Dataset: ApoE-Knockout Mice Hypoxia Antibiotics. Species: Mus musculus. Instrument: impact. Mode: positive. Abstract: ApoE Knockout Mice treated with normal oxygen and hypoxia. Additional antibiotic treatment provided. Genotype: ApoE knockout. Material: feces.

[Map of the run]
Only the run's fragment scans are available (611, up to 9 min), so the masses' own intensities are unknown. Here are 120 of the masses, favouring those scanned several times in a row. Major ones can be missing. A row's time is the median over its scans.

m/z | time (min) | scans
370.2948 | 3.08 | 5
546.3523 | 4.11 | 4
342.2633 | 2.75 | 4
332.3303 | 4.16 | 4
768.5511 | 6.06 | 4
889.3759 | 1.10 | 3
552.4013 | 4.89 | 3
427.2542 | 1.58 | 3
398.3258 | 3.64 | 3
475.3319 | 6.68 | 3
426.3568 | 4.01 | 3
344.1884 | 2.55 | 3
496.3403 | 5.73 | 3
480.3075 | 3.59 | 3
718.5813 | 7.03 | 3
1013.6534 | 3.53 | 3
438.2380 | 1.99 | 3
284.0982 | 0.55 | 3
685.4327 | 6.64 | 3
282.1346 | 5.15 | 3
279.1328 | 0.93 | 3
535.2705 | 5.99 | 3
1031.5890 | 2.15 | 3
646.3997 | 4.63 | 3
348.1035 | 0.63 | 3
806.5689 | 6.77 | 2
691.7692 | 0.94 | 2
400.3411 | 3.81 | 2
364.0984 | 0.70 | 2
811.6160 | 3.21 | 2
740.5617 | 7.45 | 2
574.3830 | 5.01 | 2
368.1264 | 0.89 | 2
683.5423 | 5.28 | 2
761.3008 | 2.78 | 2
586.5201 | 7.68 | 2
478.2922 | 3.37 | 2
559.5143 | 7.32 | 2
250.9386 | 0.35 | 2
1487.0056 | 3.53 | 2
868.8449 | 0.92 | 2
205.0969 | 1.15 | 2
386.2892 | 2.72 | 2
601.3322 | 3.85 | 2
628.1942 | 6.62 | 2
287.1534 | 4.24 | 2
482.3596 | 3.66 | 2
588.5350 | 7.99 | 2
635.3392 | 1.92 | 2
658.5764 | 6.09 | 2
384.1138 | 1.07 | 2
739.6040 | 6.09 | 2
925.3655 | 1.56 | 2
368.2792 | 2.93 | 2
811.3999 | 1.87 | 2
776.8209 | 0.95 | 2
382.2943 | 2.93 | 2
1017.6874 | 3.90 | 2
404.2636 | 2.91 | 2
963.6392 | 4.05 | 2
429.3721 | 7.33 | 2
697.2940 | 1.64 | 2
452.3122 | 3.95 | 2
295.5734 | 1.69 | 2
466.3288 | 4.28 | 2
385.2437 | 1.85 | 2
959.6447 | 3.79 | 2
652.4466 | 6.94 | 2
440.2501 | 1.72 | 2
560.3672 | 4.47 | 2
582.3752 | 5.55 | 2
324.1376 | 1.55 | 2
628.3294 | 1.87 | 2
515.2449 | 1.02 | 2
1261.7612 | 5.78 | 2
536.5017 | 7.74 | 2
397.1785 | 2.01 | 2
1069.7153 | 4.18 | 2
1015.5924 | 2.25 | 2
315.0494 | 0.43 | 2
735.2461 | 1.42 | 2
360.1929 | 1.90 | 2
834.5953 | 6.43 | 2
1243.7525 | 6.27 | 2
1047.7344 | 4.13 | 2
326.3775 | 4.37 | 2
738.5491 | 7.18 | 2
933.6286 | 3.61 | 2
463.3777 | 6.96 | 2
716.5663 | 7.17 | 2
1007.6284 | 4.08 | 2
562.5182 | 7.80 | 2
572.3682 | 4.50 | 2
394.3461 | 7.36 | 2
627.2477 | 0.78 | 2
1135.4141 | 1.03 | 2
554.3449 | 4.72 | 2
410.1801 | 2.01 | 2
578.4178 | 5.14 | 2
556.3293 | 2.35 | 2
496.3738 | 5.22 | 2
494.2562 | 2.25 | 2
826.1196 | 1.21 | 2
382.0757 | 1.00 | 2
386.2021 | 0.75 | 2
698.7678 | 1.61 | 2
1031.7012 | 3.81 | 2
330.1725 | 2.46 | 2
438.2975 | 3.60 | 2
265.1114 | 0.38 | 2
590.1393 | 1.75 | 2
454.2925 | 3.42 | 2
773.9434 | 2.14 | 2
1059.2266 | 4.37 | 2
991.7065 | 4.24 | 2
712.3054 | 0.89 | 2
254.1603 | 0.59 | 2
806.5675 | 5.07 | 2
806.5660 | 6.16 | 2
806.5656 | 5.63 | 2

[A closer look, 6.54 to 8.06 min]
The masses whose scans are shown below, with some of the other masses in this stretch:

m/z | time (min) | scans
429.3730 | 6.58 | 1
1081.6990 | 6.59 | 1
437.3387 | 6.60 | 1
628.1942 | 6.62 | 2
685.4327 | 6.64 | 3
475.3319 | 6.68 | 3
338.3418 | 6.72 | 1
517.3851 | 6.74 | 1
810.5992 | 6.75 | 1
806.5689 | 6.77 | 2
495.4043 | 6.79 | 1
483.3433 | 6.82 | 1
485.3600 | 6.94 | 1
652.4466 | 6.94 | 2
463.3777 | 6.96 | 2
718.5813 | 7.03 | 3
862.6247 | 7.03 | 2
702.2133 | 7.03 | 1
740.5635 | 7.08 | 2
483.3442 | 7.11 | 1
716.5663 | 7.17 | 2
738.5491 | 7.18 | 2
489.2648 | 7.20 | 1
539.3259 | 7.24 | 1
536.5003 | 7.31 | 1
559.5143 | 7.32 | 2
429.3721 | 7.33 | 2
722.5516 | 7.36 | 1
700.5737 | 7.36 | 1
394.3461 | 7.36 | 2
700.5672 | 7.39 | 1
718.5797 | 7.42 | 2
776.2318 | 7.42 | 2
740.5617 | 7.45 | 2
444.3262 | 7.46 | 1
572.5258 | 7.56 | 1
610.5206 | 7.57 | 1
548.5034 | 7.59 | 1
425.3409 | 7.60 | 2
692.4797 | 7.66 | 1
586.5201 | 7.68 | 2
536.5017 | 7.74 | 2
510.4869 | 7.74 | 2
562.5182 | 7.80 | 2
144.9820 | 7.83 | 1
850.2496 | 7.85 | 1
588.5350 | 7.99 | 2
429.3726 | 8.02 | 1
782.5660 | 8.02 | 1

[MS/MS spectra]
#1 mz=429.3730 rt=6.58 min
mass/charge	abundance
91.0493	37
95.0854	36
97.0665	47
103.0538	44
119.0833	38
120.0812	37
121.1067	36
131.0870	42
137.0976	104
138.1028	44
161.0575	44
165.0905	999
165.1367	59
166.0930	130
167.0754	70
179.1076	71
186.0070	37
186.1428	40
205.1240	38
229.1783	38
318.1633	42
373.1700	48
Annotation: The ion is C29H49O2+. This scan alone may not settle the call.
Peaks: 103.0538: C8H7+ | 165.0905: C10H13O2+

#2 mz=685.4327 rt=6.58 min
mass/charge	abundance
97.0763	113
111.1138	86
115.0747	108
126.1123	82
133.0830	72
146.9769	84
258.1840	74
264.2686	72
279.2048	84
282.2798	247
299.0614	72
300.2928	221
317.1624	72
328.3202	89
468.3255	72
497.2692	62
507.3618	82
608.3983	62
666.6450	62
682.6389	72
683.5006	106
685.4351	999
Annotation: Ion formula probably C42H63NaO4P+. Another ion of the same compound would help confirm this.

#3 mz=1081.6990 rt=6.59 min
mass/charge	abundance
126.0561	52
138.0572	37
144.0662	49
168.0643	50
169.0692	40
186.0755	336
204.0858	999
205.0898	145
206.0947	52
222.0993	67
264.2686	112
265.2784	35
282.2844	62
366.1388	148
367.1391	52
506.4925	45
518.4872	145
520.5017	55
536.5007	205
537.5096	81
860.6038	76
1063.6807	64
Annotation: Ion formula probably C54H101N2O19+. Another ion of the same compound would help confirm this.
Peaks: 168.0643: C8H10NO3+ | 169.0692: C5H13O6+ | 186.0755: C8H12NO4+ | 204.0858: C8H14NO5+ | 264.2686: C18H34N+ | 366.1388: C14H24NO10+ | 506.4925: C33H64NO2+ | 860.6038: C46H86NO13+ | 1063.6807: C54H99N2O18+ loss of H2O

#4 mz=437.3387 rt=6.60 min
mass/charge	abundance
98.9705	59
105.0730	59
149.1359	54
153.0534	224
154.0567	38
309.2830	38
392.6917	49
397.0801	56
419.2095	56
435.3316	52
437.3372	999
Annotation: Ion formula probably C28H46NaO2+. Another ion of the same compound would help confirm this.

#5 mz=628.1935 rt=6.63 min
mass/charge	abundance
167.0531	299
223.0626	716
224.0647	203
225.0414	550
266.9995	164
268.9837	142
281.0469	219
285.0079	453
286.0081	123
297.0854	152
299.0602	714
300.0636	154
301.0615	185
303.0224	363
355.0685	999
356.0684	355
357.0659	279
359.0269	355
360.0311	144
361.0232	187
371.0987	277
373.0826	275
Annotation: Reads as siloxane background ion.

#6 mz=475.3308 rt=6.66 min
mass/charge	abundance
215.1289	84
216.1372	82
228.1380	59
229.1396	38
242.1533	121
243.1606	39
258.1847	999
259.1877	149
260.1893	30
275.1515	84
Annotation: Ion formula probably C31H43N2O2+. This scan alone may not settle the call.
Peaks: 216.1372: C14H18NO+ | 228.1380: C15H18NO+ | 242.1533: C16H20NO+ | 258.1847: C17H24NO+

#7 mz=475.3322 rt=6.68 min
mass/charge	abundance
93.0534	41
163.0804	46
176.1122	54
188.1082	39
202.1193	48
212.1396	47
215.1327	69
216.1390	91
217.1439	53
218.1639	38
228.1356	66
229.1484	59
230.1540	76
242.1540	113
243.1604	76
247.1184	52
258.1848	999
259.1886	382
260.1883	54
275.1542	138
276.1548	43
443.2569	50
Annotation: Ion formula probably C31H43N2O2+. This scan alone may not settle the call.
Peaks: 230.1540: C15H20NO+ | 242.1540: C16H20NO+ | 258.1848: C17H24NO+ | 275.1542: C19H19N2+

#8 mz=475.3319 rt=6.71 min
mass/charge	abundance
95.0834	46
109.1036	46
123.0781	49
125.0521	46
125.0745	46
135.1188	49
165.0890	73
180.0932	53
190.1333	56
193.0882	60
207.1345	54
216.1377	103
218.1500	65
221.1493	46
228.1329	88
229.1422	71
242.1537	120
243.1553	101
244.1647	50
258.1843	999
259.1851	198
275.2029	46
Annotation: Ion formula probably C31H43N2O2+. This scan alone may not settle the call.
Peaks: 216.1377: C14H18NO+ | 242.1537: C16H20NO+ | 258.1843: C17H24NO+

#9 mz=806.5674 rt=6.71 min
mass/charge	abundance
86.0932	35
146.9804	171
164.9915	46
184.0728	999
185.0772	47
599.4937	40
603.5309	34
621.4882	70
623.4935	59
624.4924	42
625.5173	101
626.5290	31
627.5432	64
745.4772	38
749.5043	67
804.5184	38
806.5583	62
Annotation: Ion C46H81NO8P+, likely [M+H]+ of C46H80NO8P; structure open. Class: Glycerophospholipids.
Peaks: 184.0728: C5H15NO4P+ | 624.4924: C33H71NO7P+ | 627.5432: C38H76O4P+ | 749.5043: C43H74O8P+ loss of C3H7N | 806.5583: C46H81NO8P+ precursor

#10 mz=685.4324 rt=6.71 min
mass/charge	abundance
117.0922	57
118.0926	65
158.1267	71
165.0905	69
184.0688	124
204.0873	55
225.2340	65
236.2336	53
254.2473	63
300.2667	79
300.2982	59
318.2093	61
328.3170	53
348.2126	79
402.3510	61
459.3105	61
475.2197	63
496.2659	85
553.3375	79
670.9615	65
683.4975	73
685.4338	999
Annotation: The ion is C42H63NaO4P+. Another ion of the same compound would help confirm this.

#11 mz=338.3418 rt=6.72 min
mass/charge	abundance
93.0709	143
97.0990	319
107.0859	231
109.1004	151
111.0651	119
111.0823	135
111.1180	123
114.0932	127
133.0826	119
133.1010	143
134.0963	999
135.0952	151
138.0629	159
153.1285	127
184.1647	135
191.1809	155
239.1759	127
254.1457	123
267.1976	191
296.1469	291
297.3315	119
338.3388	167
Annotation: Ion formula probably C22H44NO+. This scan alone may not settle the call.

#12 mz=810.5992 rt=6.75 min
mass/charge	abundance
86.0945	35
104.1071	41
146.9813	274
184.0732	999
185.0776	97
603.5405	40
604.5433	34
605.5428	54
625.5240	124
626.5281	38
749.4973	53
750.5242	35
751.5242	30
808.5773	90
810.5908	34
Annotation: Ion C46H85NO8P+, likely [M+H]+ of C46H84NO8P; structure open. Class: Glycerophospholipids.
Peaks: 104.1071: C5H14NO+ | 184.0732: C5H15NO4P+ | 810.5908: C46H85NO8P+ precursor

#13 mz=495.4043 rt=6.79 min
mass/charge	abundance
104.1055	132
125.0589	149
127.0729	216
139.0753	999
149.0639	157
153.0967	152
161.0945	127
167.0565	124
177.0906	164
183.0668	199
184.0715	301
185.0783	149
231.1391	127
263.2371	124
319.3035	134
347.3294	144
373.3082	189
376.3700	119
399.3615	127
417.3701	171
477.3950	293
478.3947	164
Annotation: By mass alone: 139.0753 C8H11O2+. Formula: undetermined. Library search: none.

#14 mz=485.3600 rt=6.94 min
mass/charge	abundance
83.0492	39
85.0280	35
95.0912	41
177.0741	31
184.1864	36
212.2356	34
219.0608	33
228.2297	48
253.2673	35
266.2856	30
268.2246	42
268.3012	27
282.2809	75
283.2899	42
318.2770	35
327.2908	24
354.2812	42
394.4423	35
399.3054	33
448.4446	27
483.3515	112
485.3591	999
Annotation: Ion formula probably C29H50NaO4+. Another ion of the same compound would help confirm this.

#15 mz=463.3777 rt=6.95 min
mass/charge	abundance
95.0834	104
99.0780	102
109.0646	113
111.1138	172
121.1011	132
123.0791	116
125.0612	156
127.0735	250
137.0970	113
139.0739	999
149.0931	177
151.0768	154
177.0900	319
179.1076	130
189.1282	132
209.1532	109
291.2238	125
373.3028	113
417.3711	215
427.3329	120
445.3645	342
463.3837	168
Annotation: Ion formula probably C29H51O4+.
Peaks: 109.0646: C7H9O+ | 121.1011: C9H13+ | 123.0791: C8H11O+ | 139.0739: C8H11O2+ | 177.0900: C11H13O2+ | 209.1532: C13H21O2+ | 417.3711: C28H49O2+ loss of CH2O2 | 445.3645: C29H49O3+ loss of H2O
Structure candidates for C29H50O4 [M+H]+, most likely first: Alpha-Tocospiro A, CC(=O)C1(O)C(C)=C(C)C(=O)C12CCC(C)(CCCC(C)CCCC(C)CCCC(C)C)O2 (0.23) | CC(=O)C12OC(C)(CCCC(C)CCCC(C)CCCC(C)C)CCC1(O)C(=O)C(C)=C2C (0.11) | CC1=C(C)C2(OO)OC(C)(CCCC(C)CCCC(C)CCCC(C)C)CCC2=C(C)C1=O (0.06) | something else (0.60)

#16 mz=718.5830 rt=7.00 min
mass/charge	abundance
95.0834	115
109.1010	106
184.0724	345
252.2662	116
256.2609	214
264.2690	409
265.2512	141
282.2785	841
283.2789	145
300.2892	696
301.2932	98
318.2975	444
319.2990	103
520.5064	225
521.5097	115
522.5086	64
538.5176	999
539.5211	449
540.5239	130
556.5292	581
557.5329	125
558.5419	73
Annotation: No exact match. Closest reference: HexCer 34:0;O4 ([M+H]+ 734.5777), shifted by -15.9949 (-O). Formula C40H79NO9, [M+H]+. Treat the relationship as a lead only.
Peaks: 265.2512: C18H33O+ | 282.2785: C18H36NO+ | 300.2892: C18H38NO2+ | 318.2975: C18H40NO3+ | 520.5064: C34H66NO2+ | 538.5176: C34H68NO3+

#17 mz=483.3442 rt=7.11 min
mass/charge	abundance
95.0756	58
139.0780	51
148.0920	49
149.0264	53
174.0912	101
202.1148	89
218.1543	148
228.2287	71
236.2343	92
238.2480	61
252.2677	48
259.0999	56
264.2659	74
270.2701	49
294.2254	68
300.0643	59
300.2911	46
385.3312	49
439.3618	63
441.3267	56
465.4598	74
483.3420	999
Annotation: Ion formula probably C29H48NaO4+. Another ion of the same compound would help confirm this.

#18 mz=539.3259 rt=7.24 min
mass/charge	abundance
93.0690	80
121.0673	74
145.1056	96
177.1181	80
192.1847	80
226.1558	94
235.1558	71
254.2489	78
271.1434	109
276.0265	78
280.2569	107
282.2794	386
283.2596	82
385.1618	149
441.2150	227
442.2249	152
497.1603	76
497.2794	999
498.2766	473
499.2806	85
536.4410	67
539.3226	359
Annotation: Ion formula probably C31H49NaO4P+. Another ion of the same compound would help confirm this.
Peaks: 93.0690: C7H9+ | 441.2150: C24H35NaO4P+ loss of C7H14 | 442.2249: C24H36NaO4P+• | 497.2794: C28H43NaO4P+ loss of C3H6 | 539.3226: C31H49NaO4P+ precursor

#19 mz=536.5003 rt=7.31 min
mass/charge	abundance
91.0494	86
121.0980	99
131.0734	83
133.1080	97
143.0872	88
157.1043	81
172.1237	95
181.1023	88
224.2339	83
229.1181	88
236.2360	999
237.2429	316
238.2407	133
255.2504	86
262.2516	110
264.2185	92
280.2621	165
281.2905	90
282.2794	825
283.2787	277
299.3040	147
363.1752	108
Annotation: Ion formula probably C34H66NO3+.
Peaks: 236.2360: C16H30N+ | 262.2516: C18H32N+ | 280.2621: C18H34NO+ | 282.2794: C18H36NO+

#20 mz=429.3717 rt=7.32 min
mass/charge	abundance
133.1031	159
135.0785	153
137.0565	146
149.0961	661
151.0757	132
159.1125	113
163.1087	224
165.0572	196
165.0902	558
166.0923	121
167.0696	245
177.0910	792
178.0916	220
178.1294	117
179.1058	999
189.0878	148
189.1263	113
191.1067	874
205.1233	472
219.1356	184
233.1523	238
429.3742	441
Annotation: Ion formula probably C29H49O2+.
Peaks: 149.0961: C10H13O+ | 151.0757: C9H11O2+ | 165.0902: C10H13O2+ | 177.0910: C11H13O2+ | 179.1058: C11H15O2+ | 189.1263: C13H17O+ | 191.1067: C12H15O2+ | 233.1523: C15H21O2+ | 429.3742: C29H49O2+ precursor

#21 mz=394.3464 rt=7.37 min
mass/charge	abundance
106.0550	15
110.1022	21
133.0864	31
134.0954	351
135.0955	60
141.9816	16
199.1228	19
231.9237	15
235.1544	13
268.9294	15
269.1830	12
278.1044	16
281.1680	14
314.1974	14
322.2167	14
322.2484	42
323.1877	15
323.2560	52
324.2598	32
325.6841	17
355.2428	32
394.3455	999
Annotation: Ion C28H44N+, likely [M+H]+ of C28H43N; structure open. Class: Benzene and substituted derivatives. This scan alone may not settle the call.
Peaks: 134.0954: C9H12N+ | 394.3455: C28H44N+ precursor

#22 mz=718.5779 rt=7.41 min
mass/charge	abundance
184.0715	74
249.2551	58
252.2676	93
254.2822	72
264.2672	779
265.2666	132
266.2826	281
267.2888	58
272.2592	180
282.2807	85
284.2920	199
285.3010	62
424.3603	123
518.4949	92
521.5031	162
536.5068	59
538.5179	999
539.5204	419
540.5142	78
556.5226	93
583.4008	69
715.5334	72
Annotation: Probably HexCer 34:0;O3, C40H79NO9, as [M+H]+.
Peaks: 252.2676: C17H34N+ | 254.2822: C17H36N+ | 264.2672: C18H34N+ | 266.2826: C18H36N+ | 521.5031: C38H65+ | 538.5179: C34H68NO3+ | 540.5142: C37H66NO+

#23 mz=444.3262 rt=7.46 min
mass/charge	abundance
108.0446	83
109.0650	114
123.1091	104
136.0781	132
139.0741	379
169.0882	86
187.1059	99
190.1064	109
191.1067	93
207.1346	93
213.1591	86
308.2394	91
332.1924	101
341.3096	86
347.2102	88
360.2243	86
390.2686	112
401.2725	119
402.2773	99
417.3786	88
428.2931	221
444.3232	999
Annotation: Precursor loses C3H6 to 402.2773. By mass alone: 109.0650 C7H9O+, 108.0446 C6H6NO+. Formula: undetermined. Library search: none.

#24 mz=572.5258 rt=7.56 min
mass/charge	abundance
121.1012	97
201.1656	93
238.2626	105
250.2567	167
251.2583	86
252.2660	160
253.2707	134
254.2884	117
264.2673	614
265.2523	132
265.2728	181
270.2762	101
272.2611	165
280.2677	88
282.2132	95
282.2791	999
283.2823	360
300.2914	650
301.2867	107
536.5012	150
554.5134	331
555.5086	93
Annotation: Ion formula probably C34H70NO5+. This scan alone may not settle the call.
Peaks: 121.1012: C9H13+ | 264.2673: C18H34N+ | 265.2523: C18H33O+ | 282.2791: C18H36NO+ | 301.2867: C22H37+ | 536.5012: C34H66NO3+ loss of 2 H2O | 554.5134: C34H68NO4+ loss of H2O

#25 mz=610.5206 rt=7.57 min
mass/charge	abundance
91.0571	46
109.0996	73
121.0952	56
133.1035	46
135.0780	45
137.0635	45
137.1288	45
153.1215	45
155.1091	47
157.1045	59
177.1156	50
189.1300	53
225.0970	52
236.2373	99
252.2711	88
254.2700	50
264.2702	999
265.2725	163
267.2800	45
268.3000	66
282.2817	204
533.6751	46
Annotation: Ion formula probably C40H68NO3+. This scan alone may not settle the call.

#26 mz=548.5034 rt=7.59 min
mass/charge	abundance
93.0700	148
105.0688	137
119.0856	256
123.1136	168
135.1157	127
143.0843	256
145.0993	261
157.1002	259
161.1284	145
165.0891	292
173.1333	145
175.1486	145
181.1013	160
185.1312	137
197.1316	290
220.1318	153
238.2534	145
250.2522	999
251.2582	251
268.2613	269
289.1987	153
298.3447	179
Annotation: Ion formula probably C35H66NO3+.
Peaks: 93.0700: C7H9+ | 105.0688: C8H9+ | 119.0856: C9H11+ | 135.1157: C10H15+ | 143.0843: C11H11+ | 157.1002: C12H13+ | 181.1013: C14H13+ | 185.1312: C14H17+ | 197.1316: C15H17+ | 220.1318: C13H18NO2+ | 250.2522: C17H32N+ | 268.2613: C17H34NO+ | 298.3447: C20H44N+

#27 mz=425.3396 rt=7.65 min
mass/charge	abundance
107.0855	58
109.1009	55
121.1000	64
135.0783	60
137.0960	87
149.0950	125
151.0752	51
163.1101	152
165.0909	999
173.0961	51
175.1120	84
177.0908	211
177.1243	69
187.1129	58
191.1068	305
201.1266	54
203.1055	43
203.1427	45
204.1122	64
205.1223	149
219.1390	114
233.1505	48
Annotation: Tentatively alpha-Tocotrienol, CC(C)=CCCC(C)=CCCC(C)=CCCC1(C)CCc2c(C)c(O)c(C)c(C)c2O1 (C29H44O2, [M+H]+).
Peaks: 107.0855: C8H11+ | 109.1009: C8H13+ | 121.1000: C9H13+ | 137.0960: C9H13O+ | 149.0950: C10H13O+ | 151.0752: C9H11O2+ | 163.1101: C11H15O+ | 165.0909: C10H13O2+ | 173.0961: C12H13O+ | 175.1120: C12H15O+ | 177.0908: C11H13O2+ | 191.1068: C12H15O2+ | 201.1266: C14H17O+ | 203.1055: C13H15O2+ | 203.1427: C14H19O+ | 205.1223: C13H17O2+
Structure candidates for C29H44O2 [M+H]+, most likely first: alpha-Tocotrienol, CC(C)=CCCC(C)=CCCC(C)=CCCC1(C)CCc2c(C)c(O)c(C)c(C)c2O1 (0.67) | something else (0.33)

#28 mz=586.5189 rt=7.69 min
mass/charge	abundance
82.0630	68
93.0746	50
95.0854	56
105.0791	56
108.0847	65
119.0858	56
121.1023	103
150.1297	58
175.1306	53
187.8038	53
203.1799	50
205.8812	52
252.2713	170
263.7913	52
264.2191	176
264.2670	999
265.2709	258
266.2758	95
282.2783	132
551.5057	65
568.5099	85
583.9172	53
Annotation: Ion C38H68NO3+, likely [M+H]+ of C38H67NO3; structure open. Class: Sphingolipids.
Peaks: 95.0854: C7H11+ | 119.0858: C9H11+ | 264.2670: C18H34N+ | 282.2783: C18H36NO+

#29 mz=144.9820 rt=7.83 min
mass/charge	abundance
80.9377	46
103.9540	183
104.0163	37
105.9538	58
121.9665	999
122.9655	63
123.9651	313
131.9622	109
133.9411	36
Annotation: Reads as inorganic or metal-containing ion.

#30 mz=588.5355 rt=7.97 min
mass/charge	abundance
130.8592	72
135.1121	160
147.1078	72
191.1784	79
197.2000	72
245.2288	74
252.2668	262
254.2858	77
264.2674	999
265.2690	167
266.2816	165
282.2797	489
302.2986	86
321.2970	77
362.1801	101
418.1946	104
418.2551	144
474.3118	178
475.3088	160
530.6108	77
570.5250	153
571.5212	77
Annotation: Ion C38H70NO3+, likely [M+H]+ of C38H69NO3; structure open. Class: Sphingolipids.
Peaks: 191.1784: C14H23+ | 252.2668: C17H34N+ | 264.2674: C18H34N+ | 266.2816: C18H36N+ | 570.5250: C38H68NO2+ loss of H2O

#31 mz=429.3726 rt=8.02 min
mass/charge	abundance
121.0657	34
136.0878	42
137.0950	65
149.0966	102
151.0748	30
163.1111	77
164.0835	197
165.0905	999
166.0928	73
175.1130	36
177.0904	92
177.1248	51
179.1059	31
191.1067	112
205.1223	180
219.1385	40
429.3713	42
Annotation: Ion C29H49O2+, likely [M+H]+ of C29H48O2; structure open. Class: Prenol lipids.
Peaks: 137.0950: C9H13O+ | 163.1111: C11H15O+ | 164.0835: C10H12O2+• | 165.0905: C10H13O2+ | 177.0904: C11H13O2+ | 191.1067: C12H15O2+ | 205.1223: C13H17O2+ | 429.3713: C29H49O2+ precursor

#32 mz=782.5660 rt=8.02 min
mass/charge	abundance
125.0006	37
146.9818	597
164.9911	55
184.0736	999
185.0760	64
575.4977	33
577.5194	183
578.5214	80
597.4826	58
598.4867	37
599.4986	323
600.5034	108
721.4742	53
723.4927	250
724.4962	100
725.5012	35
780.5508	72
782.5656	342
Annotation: The ion is C42H82NNaO8P+. Class: Glycerophospholipids.
Peaks: 146.9818: C2H5NaO4P+ | 164.9911: C2H7NaO5P+ | 723.4927: C39H73NaO8P+ loss of C3H9N | 782.5656: C42H82NNaO8P+ precursor

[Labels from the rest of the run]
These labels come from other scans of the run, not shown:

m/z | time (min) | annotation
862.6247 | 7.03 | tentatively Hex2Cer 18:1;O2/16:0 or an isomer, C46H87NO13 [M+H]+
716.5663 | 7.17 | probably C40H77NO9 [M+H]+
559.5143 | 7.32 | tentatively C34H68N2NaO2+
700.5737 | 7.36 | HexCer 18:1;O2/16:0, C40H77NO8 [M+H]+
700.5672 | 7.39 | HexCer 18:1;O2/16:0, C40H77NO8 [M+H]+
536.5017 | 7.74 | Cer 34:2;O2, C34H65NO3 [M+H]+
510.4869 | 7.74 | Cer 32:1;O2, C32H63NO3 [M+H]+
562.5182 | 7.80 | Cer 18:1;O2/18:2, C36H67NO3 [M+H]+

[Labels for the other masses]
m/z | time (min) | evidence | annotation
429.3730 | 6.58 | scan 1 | probably C29H49O2+
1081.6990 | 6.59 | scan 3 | tentatively C54H101N2O19+
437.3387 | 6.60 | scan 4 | tentatively C28H46NaO2+
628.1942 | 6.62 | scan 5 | probably a siloxane background ion
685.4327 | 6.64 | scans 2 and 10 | tentatively C42H63NaO4P+
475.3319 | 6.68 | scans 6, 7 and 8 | tentatively C31H43N2O2+
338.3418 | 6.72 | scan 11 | tentatively C22H44NO+
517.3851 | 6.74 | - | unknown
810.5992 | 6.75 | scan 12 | probably C46H84NO8P [M+H]+
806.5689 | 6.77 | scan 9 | probably C46H80NO8P [M+H]+
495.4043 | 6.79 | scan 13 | unknown
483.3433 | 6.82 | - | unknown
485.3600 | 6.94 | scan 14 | tentatively C29H50NaO4+
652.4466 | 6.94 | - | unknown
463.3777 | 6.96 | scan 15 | tentatively C29H51O4+
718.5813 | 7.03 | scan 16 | probably C40H79NO9 [M+H]+
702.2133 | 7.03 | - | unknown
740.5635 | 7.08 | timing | probably [M+Na]+ of the molecule that gives 718.5813 (C40H79NO9)
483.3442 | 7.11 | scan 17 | tentatively C29H48NaO4+
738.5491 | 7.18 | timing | probably [M+Na]+ of the molecule that gives 716.5663 (C40H77NO9)
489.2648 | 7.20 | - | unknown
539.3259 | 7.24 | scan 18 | tentatively C31H49NaO4P+
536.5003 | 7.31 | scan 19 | tentatively C34H66NO3+
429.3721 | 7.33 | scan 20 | tentatively C29H49O2+
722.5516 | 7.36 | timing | probably [M+Na]+ of the molecule that gives 700.5672 (HexCer 18:1;O2/16:0)
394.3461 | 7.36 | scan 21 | probably C28H43N [M+H]+
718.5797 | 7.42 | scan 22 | likely HexCer 34:0;O3, C40H79NO9 [M+H]+
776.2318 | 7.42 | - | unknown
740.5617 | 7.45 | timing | probably [M+Na]+ of the molecule that gives 718.5797 (likely HexCer 34:0;O3)
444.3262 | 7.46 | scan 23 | unknown
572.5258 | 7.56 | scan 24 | tentatively C34H70NO5+
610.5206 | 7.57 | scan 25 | tentatively C40H68NO3+
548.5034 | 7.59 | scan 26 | tentatively C35H66NO3+
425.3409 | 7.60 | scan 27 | tentatively alpha-Tocotrienol, C29H44O2 [M+H]+
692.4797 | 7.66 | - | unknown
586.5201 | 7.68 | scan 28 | probably C38H67NO3 [M+H]+
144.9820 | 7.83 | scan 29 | probably an inorganic or metal-containing ion
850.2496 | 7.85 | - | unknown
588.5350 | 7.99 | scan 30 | probably C38H69NO3 [M+H]+
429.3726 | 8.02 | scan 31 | probably C29H48O2 [M+H]+
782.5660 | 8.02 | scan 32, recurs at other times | C42H82NNaO8P+ (perhaps background, or a peak's tail)

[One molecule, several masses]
- At 7.03 min, 2 masses probably come from one molecule, C40H79NO9: 718.5813 [M+H]+ and 740.5635 [M+Na]+.
- At 7.17 min, 2 masses probably come from one molecule, C40H77NO9: 716.5663 [M+H]+ and 738.5491 [M+Na]+.
- At 7.39 min, 2 masses probably come from one molecule, HexCer 18:1;O2/16:0 (C40H77NO8): 700.5672 [M+H]+ and 722.5516 [M+Na]+.
- At 7.42 min, 2 masses probably come from one molecule, likely HexCer 34:0;O3 (C40H79NO9): 718.5797 [M+H]+ and 740.5617 [M+Na]+.